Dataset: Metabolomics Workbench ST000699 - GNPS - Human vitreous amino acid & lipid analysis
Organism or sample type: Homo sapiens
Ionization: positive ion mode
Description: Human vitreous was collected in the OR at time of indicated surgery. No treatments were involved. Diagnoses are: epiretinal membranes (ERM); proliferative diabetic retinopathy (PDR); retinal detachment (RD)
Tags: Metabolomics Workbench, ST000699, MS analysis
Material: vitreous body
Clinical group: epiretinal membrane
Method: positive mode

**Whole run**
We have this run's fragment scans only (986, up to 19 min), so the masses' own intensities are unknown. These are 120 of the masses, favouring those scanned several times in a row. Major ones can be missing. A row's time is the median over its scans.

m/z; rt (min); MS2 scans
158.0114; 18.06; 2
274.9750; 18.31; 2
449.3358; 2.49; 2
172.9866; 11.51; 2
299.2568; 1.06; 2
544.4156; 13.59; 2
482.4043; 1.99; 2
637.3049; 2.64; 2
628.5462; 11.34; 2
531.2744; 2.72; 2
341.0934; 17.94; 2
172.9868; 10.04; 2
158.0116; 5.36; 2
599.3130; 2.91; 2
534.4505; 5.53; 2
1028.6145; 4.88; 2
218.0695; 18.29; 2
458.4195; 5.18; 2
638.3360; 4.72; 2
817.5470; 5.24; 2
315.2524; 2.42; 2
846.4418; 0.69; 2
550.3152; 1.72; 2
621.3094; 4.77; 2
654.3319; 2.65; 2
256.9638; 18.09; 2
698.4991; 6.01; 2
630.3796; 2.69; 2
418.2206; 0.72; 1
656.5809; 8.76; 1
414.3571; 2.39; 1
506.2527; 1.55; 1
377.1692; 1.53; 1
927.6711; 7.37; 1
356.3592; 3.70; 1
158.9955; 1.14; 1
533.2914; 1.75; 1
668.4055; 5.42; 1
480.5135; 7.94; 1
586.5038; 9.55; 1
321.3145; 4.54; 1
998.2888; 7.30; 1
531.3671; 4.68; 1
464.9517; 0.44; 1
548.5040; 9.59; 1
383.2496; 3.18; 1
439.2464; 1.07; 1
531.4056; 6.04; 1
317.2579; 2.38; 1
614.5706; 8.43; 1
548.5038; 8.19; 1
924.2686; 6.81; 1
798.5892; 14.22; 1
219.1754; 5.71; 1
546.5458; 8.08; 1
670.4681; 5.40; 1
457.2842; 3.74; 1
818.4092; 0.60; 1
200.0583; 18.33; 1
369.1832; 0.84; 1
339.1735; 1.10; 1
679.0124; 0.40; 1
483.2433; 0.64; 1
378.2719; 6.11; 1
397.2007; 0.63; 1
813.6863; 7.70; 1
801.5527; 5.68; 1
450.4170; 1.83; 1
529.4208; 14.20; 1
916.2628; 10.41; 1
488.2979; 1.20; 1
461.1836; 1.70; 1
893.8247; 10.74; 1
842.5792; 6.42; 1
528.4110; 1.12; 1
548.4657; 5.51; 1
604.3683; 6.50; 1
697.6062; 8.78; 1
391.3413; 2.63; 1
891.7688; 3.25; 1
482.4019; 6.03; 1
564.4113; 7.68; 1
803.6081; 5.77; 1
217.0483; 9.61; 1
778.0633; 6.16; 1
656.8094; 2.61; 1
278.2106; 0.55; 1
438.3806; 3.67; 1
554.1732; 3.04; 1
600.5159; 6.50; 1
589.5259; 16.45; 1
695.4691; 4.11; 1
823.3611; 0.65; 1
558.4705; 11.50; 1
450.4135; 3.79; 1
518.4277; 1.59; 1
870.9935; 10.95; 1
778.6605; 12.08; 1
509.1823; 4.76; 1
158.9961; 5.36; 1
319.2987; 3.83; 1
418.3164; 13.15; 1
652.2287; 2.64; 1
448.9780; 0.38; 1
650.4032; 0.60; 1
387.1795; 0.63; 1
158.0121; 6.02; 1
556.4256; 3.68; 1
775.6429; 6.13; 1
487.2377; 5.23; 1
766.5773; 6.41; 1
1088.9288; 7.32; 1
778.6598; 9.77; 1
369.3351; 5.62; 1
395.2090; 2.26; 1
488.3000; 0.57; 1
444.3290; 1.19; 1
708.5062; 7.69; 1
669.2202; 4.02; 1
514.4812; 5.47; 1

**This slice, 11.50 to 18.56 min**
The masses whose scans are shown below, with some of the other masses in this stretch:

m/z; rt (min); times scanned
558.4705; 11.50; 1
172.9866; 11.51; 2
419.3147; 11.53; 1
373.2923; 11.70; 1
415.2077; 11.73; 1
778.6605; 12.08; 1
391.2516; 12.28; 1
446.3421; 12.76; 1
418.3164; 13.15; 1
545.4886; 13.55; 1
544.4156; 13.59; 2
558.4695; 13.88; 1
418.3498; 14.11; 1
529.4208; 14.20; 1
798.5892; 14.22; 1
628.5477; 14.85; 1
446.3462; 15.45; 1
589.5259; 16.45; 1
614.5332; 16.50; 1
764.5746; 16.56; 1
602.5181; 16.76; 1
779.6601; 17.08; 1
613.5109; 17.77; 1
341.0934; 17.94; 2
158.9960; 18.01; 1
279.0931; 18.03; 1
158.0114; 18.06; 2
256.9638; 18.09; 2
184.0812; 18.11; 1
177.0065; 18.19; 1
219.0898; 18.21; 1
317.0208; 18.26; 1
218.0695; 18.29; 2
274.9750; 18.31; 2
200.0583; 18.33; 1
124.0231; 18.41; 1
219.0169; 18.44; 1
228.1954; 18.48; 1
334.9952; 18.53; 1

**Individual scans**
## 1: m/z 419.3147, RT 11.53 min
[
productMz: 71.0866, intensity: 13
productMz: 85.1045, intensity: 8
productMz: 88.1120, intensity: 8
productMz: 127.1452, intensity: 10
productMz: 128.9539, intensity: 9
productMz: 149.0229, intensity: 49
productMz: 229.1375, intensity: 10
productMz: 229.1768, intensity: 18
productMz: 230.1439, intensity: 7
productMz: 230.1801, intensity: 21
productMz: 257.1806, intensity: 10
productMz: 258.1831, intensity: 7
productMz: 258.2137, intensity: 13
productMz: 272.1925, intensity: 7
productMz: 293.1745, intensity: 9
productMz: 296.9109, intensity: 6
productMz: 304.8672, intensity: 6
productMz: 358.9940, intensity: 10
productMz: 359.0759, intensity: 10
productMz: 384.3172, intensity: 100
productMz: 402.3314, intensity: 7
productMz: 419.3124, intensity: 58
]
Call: Best ion formula, uncertain: C26H43O4+. This spectrum alone may not be enough to confirm it.

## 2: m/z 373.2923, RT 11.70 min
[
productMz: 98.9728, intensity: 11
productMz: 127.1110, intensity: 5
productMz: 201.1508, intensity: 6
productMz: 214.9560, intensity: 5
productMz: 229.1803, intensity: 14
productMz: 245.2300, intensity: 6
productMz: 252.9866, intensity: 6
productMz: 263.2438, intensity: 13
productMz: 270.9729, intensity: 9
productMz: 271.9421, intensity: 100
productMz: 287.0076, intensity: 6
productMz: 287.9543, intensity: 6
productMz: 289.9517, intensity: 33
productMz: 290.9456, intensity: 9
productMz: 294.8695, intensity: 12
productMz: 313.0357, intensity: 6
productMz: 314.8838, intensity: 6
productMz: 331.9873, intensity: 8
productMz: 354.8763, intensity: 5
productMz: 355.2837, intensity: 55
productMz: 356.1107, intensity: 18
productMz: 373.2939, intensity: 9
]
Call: Losses from the precursor: H2O to 355.2837. Assigned ions: 355.2837 C21H39O4+, 229.1803 C13H25O3+. Best ion formula, uncertain: C21H41O5+.

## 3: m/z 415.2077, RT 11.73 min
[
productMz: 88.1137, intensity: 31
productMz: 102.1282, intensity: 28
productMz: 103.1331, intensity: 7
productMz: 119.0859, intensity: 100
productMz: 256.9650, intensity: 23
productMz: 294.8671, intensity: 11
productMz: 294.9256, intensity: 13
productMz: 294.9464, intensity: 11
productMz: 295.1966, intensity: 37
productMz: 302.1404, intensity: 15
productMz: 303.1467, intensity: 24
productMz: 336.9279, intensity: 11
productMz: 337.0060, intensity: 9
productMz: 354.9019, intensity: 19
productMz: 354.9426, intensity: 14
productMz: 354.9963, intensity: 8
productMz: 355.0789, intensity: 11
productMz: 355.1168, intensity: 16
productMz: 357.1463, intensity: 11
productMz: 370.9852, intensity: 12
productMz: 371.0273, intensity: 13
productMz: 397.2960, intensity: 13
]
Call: Small ions: 119.0859 C9H11+, 102.1282 C6H16N+. Formula: undetermined. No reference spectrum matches.

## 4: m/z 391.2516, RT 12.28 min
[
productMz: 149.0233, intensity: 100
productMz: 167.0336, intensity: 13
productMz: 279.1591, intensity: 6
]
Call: Candidate ion formulas, none certain: C20H39O5S+, score 0.18. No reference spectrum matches.

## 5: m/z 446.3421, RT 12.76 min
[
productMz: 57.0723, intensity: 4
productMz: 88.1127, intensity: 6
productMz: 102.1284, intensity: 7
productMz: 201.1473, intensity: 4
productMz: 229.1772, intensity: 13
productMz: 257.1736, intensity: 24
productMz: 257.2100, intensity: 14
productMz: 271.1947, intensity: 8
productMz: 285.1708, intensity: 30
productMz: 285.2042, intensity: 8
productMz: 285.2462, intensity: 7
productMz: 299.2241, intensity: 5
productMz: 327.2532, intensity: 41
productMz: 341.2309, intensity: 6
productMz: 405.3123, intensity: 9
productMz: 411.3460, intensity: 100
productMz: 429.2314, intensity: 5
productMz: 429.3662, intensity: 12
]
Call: Small ions: 102.1284 C6H16N+, 88.1127 C5H14N+. Formula: undetermined. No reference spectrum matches.

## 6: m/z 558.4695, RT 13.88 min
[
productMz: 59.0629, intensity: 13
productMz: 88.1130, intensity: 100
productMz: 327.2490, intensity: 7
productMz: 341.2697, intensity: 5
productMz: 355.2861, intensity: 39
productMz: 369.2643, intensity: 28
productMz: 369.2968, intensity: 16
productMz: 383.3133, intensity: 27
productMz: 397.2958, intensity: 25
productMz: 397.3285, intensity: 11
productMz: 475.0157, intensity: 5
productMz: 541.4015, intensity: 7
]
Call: Assigned product ions: 383.3133 C23H43O4+, 355.2861 C21H39O4+. Best ion formula, uncertain: C32H64NO6+.

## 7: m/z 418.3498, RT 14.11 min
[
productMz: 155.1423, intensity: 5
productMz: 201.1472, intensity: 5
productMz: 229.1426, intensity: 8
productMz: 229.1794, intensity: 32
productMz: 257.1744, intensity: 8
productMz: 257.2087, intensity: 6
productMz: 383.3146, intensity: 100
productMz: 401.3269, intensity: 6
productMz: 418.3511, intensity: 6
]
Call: Losses from the precursor: H2O + NH3 to 383.3146. Candidate ion formulas, none certain: C23H48NO5+, score 0.43. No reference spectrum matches.

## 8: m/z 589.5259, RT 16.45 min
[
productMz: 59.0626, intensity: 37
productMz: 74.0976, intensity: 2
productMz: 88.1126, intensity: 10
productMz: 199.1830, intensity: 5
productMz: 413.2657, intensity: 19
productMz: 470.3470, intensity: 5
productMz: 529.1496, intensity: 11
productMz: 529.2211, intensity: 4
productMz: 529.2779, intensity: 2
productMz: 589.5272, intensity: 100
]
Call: Small ions: 88.1126 C5H14N+, 74.0976 C4H12N+. Formula: undetermined. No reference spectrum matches.

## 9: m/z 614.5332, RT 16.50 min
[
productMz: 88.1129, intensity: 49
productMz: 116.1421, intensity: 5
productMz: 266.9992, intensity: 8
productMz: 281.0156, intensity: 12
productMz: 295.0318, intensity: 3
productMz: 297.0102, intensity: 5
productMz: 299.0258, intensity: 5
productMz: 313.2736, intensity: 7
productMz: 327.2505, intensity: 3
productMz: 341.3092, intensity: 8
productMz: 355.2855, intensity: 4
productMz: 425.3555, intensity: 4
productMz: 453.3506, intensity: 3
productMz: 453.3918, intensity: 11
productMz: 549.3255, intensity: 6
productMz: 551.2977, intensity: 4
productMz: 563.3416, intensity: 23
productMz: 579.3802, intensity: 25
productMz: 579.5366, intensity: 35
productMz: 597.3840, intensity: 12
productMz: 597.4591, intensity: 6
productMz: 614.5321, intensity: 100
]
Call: Peaks explained: 453.3918 C28H53O4+, 355.2855 C21H39O4+, 313.2736 C19H37O3+, 88.1129 C5H14N+. Level 4: C36H72NO6+.

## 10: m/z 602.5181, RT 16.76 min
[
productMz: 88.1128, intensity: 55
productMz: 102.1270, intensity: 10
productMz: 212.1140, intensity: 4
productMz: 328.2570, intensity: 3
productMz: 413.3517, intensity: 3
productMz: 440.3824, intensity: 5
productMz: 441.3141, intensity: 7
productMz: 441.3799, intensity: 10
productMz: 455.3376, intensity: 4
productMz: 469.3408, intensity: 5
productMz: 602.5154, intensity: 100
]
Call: Small ions: 102.1270 C6H16N+, 88.1128 C5H14N+. Formula: undetermined. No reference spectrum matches.

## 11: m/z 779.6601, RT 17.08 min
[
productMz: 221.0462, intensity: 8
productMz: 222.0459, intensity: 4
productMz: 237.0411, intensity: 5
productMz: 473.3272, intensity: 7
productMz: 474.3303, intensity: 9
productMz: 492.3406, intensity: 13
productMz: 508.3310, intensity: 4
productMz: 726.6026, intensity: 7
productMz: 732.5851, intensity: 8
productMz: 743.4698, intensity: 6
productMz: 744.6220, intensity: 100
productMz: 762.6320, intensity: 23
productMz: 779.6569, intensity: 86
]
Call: Losses from the precursor: NH3 to 762.6320, H2O + NH3 to 744.6220. Formula: undetermined. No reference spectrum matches.

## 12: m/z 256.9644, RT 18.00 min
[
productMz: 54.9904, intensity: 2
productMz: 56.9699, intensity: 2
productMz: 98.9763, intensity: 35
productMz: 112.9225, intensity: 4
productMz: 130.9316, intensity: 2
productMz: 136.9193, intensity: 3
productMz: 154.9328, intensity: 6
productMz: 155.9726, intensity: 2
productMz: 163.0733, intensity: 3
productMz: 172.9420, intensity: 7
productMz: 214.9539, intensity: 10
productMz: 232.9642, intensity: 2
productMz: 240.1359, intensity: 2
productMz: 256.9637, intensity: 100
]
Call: Reads as inorganic or metal-containing ion.

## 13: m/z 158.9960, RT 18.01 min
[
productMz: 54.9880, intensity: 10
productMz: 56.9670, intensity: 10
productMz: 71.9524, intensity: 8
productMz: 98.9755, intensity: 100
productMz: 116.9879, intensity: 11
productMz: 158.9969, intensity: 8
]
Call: Reads as inorganic or metal-containing ion.

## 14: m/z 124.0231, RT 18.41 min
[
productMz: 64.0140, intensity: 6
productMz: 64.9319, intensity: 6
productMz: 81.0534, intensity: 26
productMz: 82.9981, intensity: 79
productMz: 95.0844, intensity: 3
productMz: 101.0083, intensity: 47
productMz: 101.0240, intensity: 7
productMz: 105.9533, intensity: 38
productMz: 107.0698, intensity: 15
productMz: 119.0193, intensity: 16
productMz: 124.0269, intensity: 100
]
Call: Formula: undetermined. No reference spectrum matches.

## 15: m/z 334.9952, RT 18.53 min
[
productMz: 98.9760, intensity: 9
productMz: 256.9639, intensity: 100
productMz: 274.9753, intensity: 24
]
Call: Reads as inorganic or metal-containing ion.

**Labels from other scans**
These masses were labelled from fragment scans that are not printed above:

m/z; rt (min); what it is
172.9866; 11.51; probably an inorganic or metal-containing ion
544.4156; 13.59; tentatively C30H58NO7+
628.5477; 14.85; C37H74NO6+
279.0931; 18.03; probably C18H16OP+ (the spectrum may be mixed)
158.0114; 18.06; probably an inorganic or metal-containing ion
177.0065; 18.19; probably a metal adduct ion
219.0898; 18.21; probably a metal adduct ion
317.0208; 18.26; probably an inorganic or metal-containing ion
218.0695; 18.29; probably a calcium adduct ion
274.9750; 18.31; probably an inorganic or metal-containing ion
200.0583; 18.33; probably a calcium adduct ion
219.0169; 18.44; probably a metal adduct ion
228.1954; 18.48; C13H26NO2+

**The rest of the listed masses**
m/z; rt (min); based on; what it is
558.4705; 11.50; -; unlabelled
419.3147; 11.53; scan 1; tentatively C26H43O4+
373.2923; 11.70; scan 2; tentatively C21H41O5+
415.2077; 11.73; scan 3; unlabelled
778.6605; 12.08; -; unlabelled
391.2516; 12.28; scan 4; unlabelled
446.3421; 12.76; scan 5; unlabelled
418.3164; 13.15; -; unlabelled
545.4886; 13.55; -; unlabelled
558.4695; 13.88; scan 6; tentatively C32H64NO6+
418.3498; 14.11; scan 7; unlabelled
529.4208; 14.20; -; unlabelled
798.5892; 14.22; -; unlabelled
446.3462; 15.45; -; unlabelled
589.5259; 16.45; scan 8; unlabelled
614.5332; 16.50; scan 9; C36H72NO6+
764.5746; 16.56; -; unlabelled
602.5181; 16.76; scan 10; unlabelled
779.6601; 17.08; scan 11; unlabelled
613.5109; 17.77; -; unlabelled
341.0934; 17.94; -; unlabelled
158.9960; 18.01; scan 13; probably an inorganic or metal-containing ion
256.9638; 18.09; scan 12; probably an inorganic or metal-containing ion
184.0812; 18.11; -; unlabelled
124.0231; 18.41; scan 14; unlabelled
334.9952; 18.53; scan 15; probably an inorganic or metal-containing ion